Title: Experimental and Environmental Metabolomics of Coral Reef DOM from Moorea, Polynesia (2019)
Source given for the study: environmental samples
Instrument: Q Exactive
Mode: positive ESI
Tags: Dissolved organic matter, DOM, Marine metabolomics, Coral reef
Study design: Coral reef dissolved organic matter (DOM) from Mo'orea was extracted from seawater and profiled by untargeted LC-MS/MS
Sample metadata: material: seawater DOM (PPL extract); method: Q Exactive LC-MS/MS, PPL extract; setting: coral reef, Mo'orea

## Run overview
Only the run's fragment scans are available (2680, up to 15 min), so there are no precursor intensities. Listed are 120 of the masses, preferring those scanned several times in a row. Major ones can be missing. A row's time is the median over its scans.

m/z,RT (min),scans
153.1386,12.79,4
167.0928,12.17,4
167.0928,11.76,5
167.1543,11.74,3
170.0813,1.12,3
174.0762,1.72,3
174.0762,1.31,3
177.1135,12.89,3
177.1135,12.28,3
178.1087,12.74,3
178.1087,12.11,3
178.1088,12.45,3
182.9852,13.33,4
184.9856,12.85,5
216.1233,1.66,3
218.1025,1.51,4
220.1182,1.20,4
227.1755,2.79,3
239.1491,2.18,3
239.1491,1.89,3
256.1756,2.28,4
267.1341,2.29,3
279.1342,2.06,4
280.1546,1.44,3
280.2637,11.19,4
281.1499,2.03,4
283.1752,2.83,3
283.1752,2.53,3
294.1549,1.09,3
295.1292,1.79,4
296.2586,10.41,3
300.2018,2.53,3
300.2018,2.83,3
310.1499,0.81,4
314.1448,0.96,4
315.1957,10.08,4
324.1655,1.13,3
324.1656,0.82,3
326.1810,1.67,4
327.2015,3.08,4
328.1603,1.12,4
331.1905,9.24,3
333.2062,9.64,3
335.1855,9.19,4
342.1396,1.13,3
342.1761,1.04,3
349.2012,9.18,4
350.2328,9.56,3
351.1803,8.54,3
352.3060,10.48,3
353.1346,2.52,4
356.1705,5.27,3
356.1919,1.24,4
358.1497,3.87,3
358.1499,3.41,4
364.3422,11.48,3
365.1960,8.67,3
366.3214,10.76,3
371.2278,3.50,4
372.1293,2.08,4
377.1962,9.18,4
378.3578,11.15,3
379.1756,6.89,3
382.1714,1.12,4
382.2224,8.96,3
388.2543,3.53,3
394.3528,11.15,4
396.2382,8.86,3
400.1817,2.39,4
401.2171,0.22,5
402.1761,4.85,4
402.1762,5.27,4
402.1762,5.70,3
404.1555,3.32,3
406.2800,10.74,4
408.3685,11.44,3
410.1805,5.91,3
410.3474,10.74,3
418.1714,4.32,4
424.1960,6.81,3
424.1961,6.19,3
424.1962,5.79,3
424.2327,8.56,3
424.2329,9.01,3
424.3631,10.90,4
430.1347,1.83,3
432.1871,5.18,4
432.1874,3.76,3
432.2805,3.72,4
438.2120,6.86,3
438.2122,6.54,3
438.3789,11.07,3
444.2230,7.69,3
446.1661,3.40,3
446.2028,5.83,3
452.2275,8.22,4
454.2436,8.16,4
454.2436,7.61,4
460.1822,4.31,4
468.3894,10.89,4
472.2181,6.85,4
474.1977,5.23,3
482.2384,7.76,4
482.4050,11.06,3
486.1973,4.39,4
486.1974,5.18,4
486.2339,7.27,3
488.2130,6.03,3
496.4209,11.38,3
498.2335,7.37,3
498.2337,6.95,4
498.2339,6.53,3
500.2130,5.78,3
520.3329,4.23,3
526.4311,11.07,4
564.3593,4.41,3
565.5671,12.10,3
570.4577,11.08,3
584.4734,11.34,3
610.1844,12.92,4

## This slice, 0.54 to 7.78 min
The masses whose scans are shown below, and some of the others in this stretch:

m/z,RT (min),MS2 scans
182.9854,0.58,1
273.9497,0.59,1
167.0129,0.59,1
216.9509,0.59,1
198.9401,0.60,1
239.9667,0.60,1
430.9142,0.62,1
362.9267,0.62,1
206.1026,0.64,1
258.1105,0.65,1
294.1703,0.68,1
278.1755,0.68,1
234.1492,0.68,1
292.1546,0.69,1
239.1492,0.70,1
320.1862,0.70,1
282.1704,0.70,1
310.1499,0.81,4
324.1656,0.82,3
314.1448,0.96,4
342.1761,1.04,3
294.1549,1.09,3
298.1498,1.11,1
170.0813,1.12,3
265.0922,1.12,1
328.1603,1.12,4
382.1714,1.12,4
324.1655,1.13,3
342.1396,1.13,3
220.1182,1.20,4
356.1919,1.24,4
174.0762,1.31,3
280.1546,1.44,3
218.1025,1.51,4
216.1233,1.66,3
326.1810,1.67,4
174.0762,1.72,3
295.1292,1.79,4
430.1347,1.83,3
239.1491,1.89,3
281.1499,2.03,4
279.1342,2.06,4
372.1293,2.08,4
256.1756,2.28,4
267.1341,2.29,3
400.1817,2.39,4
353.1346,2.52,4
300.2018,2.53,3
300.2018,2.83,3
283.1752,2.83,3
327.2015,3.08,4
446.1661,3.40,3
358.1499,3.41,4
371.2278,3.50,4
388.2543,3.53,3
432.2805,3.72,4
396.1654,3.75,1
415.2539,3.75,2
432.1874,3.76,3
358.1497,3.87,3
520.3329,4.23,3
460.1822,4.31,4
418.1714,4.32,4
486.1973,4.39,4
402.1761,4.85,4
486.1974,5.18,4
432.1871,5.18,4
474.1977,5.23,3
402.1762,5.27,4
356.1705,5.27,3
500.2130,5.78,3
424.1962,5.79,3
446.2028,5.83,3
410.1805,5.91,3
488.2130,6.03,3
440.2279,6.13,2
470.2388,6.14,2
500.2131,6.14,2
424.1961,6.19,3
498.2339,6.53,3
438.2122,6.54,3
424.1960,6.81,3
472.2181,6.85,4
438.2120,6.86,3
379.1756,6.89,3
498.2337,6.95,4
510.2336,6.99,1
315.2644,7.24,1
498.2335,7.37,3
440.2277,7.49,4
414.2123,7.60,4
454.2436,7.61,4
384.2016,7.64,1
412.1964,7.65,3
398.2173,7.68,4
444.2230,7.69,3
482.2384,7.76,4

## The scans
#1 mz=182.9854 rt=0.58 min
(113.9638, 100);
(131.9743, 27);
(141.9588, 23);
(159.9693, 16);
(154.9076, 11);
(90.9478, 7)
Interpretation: Likely inorganic or metal-containing ion.

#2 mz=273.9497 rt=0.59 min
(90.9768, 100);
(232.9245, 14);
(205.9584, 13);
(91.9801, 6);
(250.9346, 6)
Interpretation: Likely inorganic or metal-containing ion.

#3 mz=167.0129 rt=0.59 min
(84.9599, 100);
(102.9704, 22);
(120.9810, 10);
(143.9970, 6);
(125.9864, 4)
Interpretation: Likely inorganic or metal-containing ion.

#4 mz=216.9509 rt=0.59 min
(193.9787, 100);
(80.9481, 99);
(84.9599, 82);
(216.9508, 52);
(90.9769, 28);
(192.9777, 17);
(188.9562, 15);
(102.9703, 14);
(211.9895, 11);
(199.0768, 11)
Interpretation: Likely inorganic or metal-containing ion.

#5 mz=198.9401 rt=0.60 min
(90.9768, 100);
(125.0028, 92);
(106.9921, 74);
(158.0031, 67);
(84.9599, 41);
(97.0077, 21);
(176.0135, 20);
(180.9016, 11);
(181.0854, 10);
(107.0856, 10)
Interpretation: Likely inorganic or metal-containing ion. This scan alone may not settle the call.

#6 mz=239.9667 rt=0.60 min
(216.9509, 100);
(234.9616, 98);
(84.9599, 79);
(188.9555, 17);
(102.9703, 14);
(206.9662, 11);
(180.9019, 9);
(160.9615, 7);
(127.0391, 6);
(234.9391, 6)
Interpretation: Likely inorganic or metal-containing ion.

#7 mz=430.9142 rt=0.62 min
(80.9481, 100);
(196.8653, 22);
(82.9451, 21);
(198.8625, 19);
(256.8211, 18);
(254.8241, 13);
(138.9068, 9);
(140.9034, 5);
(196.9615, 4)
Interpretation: Likely salt cluster ion.

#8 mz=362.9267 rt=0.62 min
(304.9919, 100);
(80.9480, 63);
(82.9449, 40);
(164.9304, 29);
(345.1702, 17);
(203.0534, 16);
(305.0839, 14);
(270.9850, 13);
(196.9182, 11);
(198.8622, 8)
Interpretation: Likely salt cluster ion.

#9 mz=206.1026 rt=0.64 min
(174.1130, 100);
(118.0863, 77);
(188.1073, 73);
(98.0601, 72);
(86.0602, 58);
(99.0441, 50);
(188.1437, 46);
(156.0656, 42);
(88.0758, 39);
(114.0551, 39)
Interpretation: Ion C8H16NO5+, likely [M+H]+ of C8H15NO5; structure open.
Peaks:
- 156.0656 C7H10NO3+
- 118.0863 C5H12NO2+ (C3H4O3 lost)
- 114.0551 C5H8NO2+ (C3H8O3 lost)
- 99.0441 C5H7O2+
- 98.0601 C5H8NO+
- 88.0758 C4H10NO+
- 86.0602 C4H8NO+

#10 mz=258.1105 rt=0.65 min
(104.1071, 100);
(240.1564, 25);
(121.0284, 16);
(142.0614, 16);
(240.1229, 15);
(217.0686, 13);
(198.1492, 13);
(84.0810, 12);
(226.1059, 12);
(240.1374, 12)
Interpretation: Ion formula probably C8H21NO6P+.
Peaks:
- 121.0284 C7H5O2+
- 104.1071 C5H14NO+
- 84.0810 C5H10N+

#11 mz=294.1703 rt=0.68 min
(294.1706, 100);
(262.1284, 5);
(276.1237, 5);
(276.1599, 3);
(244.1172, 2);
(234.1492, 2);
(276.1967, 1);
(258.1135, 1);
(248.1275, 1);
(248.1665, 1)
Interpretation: Ion formula probably C16H24NO4+.
Peaks:
- 294.1706 C16H24NO4+ (precursor)
- 276.1599 C16H22NO3+ (H2O lost)
- 248.1275 C14H18NO3+ (C2H6O lost)
- 234.1492 C14H20NO2+ (C2H4O2 lost)

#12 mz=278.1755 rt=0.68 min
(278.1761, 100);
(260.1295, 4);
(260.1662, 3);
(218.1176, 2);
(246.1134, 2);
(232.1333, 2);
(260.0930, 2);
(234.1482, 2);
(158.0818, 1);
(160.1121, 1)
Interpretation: Ion formula probably C16H24NO3+.
Peaks:
- 278.1761 C16H24NO3+ (precursor)
- 234.1482 C14H20NO2+ (C2H4O lost)
- 232.1333 C14H18NO2+ (C2H6O lost)
- 218.1176 C13H16NO2+ (C3H8O lost)
- 160.1121 C11H14N+
- 158.0818 C7H12NO3+

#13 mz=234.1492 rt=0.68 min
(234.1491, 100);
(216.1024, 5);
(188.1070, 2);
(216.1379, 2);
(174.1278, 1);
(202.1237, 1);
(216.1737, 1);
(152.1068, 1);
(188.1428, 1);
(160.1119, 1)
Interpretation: The ion is C14H20NO2+.
Peaks:
- 234.1491 C14H20NO2+ (precursor)
- 216.1379 C14H18NO+ (H2O lost)
- 202.1237 C13H16NO+ (CH4O lost)
- 188.1428 C13H18N+ (CH2O2 lost)
- 188.1070 C12H14NO+ (C2H6O lost)
- 174.1278 C12H16N+ (C2H4O2 lost)
- 160.1119 C11H14N+ (C3H6O2 lost)
- 152.1068 C9H14NO+ (C5H6O lost)

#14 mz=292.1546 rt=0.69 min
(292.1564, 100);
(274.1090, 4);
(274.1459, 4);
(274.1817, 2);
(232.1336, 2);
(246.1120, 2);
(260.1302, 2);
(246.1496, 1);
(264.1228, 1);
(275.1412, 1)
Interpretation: Neutral losses: C2H4 to 264.1228, CH2O2 to 246.1496, C2H6O to 246.1120, C2H4O2 to 232.1336.

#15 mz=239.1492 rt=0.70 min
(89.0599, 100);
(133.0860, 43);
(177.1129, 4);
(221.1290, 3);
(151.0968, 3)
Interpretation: [M+H]+ of C10H22O6, probably pentaethylene glycol, OCCOCCOCCOCCOCCO. Likely class: Organooxygen compounds.
Candidates for C10H22O6 [M+H]+, with the chance of each:
- pentaethylene glycol, OCCOCCOCCOCCOCCO: 0.85
- none of these: 0.15
Peaks:
- 133.0860 C6H13O3+
- 89.0599 C4H9O2+

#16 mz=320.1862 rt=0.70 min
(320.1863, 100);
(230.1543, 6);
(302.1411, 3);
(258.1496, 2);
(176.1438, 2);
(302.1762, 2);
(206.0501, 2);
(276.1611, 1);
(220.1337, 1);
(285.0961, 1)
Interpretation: Ion formula probably C18H26NO4+.
Peaks:
- 320.1863 C18H26NO4+ (precursor)
- 302.1762 C18H24NO3+ (H2O lost)
- 258.1496 C16H20NO2+ (C2H6O2 lost)
- 230.1543 C15H20NO+ (C3H6O3 lost)
- 220.1337 C13H18NO2+
- 176.1438 C12H18N+

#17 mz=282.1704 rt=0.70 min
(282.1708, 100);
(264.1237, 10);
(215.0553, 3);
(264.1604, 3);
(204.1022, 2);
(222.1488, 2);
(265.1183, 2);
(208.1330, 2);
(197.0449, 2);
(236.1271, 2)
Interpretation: Ion C15H24NO4+, likely [M+H]+ of C15H23NO4; structure open.

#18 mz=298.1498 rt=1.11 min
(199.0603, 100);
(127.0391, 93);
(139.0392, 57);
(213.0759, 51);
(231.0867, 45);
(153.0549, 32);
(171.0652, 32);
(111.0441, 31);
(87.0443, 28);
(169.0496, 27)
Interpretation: Ion C11H24NO8+, likely [M+NH4]+ of C11H20O8; structure open.
Peaks:
- 231.0867 C10H15O6+
- 213.0759 C10H13O5+
- 199.0603 C9H11O5+
- 171.0652 C8H11O4+
- 169.0496 C8H9O4+
- 153.0549 C8H9O3+
- 139.0392 C7H7O3+
- 127.0391 C6H7O3+
- 111.0441 C6H7O2+
- 87.0443 C4H7O2+

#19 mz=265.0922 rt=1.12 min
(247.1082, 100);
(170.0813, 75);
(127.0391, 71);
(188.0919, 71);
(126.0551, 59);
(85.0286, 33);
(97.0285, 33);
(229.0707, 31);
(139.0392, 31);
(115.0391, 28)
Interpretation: Ion C10H17O8+, likely [M+H]+ of C10H16O8; structure open.
Peaks:
- 229.0707 C10H13O6+ (2 H2O lost)
- 139.0392 C7H7O3+
- 127.0391 C6H7O3+
- 115.0391 C5H7O3+
- 97.0285 C5H5O2+
- 85.0286 C4H5O2+

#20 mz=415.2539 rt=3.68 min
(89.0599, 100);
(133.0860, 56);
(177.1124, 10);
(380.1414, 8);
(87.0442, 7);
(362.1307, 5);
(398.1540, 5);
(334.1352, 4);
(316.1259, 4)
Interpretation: [M+H]+ of C18H38O10, probably Nonaethylene glycol, OCCOCCOCCOCCOCCOCCOCCOCCOCCO. Likely class: Organooxygen compounds.
Candidates for C18H38O10 [M+H]+, with the chance of each:
- Nonaethylene glycol, OCCOCCOCCOCCOCCOCCOCCOCCOCCO: 0.88
- none of these: 0.12
Peaks:
- 177.1124 C8H17O4+
- 133.0860 C6H13O3+
- 89.0599 C4H9O2+
- 87.0442 C4H7O2+

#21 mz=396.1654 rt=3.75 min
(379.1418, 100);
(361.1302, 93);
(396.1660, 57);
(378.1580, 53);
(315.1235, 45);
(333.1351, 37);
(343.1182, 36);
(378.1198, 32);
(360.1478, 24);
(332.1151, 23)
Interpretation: Ion C19H26NO8+, likely [M+NH4]+ of C19H22O8; structure open.

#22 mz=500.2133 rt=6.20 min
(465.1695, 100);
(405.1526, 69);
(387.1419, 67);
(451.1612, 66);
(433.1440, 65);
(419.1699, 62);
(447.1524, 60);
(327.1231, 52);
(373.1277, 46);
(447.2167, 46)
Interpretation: The ion is C23H34NO11+.

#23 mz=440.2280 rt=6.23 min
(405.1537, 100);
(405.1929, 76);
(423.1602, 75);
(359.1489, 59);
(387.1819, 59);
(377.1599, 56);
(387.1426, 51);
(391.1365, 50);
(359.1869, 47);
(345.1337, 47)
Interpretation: Ion C22H34NO8+, likely [M+NH4]+ of C22H30O8; structure open.

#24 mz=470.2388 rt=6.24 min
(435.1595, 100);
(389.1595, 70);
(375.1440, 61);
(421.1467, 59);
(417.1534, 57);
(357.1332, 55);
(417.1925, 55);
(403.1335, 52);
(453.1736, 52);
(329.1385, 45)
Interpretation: Ion C23H36NO9+, likely [M+NH4]+ of C23H32O9; structure open.

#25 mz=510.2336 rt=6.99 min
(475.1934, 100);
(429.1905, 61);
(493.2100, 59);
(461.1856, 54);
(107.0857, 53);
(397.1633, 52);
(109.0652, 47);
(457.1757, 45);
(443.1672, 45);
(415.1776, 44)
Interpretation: Ion C25H36NO10+, likely [M+NH4]+ of C25H32O10; structure open.
Peaks:
- 429.1905 C24H29O7+
- 109.0652 C7H9O+
- 107.0857 C8H11+

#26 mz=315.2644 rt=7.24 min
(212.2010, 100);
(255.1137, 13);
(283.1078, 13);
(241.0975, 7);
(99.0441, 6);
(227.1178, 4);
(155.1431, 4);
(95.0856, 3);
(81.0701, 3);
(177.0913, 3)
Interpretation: Ion C17H35N2O3+, likely [M+H]+ of C17H34N2O3; structure open.
Peaks:
- 212.2010 C13H26NO+
- 99.0441 C5H7O2+

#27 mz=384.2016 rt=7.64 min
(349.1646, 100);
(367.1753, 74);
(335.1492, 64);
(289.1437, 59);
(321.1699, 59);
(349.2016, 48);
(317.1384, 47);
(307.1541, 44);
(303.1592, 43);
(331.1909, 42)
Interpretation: Ion C19H30NO7+, likely [M+NH4]+ of C19H26O7; structure open.
Peaks:
- 367.1753 C19H27O7+ (NH3 lost)
- 349.1646 C19H25O6+ (H2O + NH3 lost)
- 335.1492 C18H23O6+
- 321.1699 C18H25O5+ (CH5NO2 lost)
- 317.1384 C18H21O5+
- 307.1541 C17H23O5+ (C2H7NO2 lost)
- 303.1592 C18H23O4+
- 289.1437 C17H21O4+

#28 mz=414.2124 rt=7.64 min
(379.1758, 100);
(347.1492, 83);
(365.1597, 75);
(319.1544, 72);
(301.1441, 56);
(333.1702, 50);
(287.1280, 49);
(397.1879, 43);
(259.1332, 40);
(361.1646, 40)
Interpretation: Ion C20H32NO8+, likely [M+NH4]+ of C20H28O8; structure open.
Peaks:
- 379.1758 C20H27O7+ (H2O + NH3 lost)
- 365.1597 C19H25O7+
- 361.1646 C20H25O6+ (2 H2O + NH3 lost)
- 347.1492 C19H23O6+
- 333.1702 C19H25O5+
- 319.1544 C18H23O5+
- 301.1441 C18H21O4+
- 287.1280 C17H19O4+

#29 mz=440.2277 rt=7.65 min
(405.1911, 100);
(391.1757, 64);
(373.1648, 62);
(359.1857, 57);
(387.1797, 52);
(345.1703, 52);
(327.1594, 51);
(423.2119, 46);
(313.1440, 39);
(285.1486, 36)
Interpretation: Ion C22H34NO8+, likely [M+NH4]+ of C22H30O8; structure open.
Peaks:
- 405.1911 C22H29O7+ (H2O + NH3 lost)
- 391.1757 C21H27O7+
- 387.1797 C22H27O6+ (2 H2O + NH3 lost)
- 373.1648 C21H25O6+
- 359.1857 C21H27O5+
- 345.1703 C20H25O5+
- 327.1594 C20H23O4+
- 313.1440 C19H21O4+

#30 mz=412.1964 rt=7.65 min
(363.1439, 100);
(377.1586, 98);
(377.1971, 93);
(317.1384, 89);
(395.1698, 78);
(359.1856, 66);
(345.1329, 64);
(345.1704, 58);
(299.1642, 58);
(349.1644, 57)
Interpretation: Ion C20H30NO8+, likely [M+NH4]+ of C20H26O8; structure open.
Peaks:
- 395.1698 C20H27O8+ (NH3 lost)
- 363.1439 C19H23O7+
- 349.1644 C19H25O6+ (CH5NO2 lost)
- 345.1329 C19H21O6+
- 317.1384 C18H21O5+
- 299.1642 C19H23O3+

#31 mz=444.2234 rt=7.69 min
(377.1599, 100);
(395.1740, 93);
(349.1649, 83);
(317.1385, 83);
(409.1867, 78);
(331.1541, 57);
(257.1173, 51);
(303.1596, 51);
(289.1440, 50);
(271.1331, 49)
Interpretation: Ion C21H34NO9+, likely [M+NH4]+ of C21H30O9; structure open.
Peaks:
- 409.1867 C21H29O8+ (H2O + NH3 lost)
- 377.1599 C20H25O7+
- 349.1649 C19H25O6+
- 331.1541 C19H23O5+
- 317.1385 C18H21O5+
- 303.1596 C18H23O4+

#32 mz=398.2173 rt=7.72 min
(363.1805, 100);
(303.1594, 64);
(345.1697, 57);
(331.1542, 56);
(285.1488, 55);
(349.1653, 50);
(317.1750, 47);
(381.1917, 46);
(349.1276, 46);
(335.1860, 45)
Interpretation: Ion C20H32NO7+, likely [M+NH4]+ of C20H28O7; structure open.
Peaks:
- 381.1917 C20H29O7+ (NH3 lost)
- 363.1805 C20H27O6+ (H2O + NH3 lost)
- 349.1653 C19H25O6+
- 345.1697 C20H25O5+ (2 H2O + NH3 lost)
- 335.1860 C19H27O5+ (CH5NO2 lost)
- 331.1542 C19H23O5+
- 317.1750 C19H25O4+
- 303.1594 C18H23O4+
- 285.1488 C18H21O3+

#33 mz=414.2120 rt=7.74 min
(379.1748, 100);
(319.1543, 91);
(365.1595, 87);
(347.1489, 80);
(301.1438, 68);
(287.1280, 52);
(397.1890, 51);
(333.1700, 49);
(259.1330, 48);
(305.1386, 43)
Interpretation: Ion C20H32NO8+, likely [M+NH4]+ of C20H28O8; structure open.
Peaks:
- 379.1748 C20H27O7+ (H2O + NH3 lost)
- 365.1595 C19H25O7+
- 347.1489 C19H23O6+
- 333.1700 C19H25O5+
- 319.1543 C18H23O5+
- 305.1386 C17H21O5+
- 301.1438 C18H21O4+
- 287.1280 C17H19O4+

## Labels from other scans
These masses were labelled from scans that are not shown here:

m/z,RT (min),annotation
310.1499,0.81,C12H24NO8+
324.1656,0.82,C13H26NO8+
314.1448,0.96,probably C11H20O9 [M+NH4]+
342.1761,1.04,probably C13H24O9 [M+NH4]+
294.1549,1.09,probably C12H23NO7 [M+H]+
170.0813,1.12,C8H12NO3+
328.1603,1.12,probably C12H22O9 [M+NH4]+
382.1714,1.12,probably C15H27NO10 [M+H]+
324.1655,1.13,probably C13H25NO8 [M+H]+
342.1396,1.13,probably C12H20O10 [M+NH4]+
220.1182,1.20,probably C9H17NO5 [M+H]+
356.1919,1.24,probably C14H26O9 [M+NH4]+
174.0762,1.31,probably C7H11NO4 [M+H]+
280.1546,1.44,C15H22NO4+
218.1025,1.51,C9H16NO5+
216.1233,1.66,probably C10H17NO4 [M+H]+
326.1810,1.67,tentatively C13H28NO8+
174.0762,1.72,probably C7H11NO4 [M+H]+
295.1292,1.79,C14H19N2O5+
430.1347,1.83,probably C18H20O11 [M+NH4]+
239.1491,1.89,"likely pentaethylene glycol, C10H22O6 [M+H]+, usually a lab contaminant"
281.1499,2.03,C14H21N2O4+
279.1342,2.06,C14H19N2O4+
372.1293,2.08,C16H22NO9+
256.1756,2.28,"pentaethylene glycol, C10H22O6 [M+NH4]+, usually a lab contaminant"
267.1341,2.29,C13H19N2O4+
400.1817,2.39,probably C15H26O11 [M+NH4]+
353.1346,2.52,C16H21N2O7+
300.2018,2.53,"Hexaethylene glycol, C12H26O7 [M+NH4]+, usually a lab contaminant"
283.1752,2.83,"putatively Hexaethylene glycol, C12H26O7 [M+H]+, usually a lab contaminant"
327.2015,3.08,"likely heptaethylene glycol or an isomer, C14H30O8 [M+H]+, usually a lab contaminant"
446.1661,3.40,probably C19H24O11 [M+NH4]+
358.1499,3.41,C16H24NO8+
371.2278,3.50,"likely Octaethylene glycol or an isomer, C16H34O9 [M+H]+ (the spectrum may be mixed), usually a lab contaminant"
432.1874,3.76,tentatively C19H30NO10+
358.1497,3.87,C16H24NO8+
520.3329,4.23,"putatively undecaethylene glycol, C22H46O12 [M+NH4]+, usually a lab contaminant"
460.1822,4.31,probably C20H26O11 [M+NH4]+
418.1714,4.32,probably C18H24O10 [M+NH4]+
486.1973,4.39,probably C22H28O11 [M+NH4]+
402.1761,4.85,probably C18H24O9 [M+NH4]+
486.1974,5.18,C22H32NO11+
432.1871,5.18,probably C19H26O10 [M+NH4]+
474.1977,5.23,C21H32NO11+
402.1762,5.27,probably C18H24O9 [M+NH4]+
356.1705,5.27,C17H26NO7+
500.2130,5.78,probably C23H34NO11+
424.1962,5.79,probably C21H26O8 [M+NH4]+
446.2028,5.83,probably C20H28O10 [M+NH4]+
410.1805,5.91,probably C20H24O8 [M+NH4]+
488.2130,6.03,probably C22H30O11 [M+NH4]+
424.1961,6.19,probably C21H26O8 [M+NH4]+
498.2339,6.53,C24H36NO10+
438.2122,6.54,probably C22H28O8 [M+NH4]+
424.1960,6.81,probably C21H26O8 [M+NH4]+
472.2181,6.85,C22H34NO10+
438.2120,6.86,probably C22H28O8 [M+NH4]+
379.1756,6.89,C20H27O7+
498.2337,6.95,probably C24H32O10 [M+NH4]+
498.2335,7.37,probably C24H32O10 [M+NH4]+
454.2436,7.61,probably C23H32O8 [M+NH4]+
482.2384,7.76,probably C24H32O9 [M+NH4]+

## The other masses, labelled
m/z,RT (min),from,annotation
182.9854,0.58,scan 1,probably an inorganic or metal-containing ion
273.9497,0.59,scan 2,probably an inorganic or metal-containing ion
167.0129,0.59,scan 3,probably an inorganic or metal-containing ion
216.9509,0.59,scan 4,probably an inorganic or metal-containing ion
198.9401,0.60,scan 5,probably an inorganic or metal-containing ion
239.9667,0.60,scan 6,probably an inorganic or metal-containing ion
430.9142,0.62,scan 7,probably a salt cluster ion
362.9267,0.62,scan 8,probably a salt cluster ion
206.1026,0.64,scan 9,probably C8H15NO5 [M+H]+
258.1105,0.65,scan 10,tentatively C8H21NO6P+
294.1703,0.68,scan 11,tentatively C16H24NO4+
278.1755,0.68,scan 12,tentatively C16H24NO3+
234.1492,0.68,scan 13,C14H20NO2+
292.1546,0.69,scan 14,no label
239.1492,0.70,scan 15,"likely pentaethylene glycol, C10H22O6 [M+H]+, usually a lab contaminant"
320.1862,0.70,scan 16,tentatively C18H26NO4+
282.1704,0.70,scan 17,probably C15H23NO4 [M+H]+
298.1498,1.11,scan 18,probably C11H20O8 [M+NH4]+
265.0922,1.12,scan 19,probably C10H16O8 [M+H]+
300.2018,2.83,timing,"probably [M+NH4]+ of the molecule that gives 283.1752 (putatively Hexaethylene glycol), usually a lab contaminant"
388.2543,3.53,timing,"probably [M+NH4]+ of the molecule that gives 371.2278 (likely Octaethylene glycol or an isomer), usually a lab contaminant"
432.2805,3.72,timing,"probably [M+NH4]+ of the molecule that gives 415.2539 (likely Nonaethylene glycol), usually a lab contaminant"
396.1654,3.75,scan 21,probably C19H22O8 [M+NH4]+
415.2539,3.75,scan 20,"likely Nonaethylene glycol, C18H38O10 [M+H]+, usually a lab contaminant"
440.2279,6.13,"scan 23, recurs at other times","probably C22H30O8 [M+NH4]+ (perhaps background, or a peak's tail)"
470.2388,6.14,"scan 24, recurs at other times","probably C23H32O9 [M+NH4]+ (perhaps background, or a peak's tail)"
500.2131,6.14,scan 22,probably C23H34NO11+
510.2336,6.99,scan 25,probably C25H32O10 [M+NH4]+
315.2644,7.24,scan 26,probably C17H34N2O3 [M+H]+
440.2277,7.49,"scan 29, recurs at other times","probably C22H30O8 [M+NH4]+ (perhaps background, or a peak's tail)"
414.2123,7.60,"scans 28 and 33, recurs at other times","probably C20H28O8 [M+NH4]+ (perhaps background, or a peak's tail)"
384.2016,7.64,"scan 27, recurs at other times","probably C19H26O7 [M+NH4]+ (perhaps background, or a peak's tail)"
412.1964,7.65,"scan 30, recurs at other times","probably C20H26O8 [M+NH4]+ (perhaps background, or a peak's tail)"
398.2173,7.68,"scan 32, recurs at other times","probably C20H28O7 [M+NH4]+ (perhaps background, or a peak's tail)"
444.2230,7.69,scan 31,probably C21H30O9 [M+NH4]+

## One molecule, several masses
- At 2.83 min, 2 masses probably come from one molecule, putatively Hexaethylene glycol (C12H26O7), usually a lab contaminant: 283.1752 [M+H]+ and 300.2018 [M+NH4]+.
- At 3.50 min, 2 masses probably come from one molecule, likely Octaethylene glycol or an isomer (C16H34O9), usually a lab contaminant: 371.2278 [M+H]+ and 388.2543 [M+NH4]+.
- At 3.75 min, 2 masses probably come from one molecule, likely Nonaethylene glycol (C18H38O10), usually a lab contaminant: 415.2539 [M+H]+ and 432.2805 [M+NH4]+.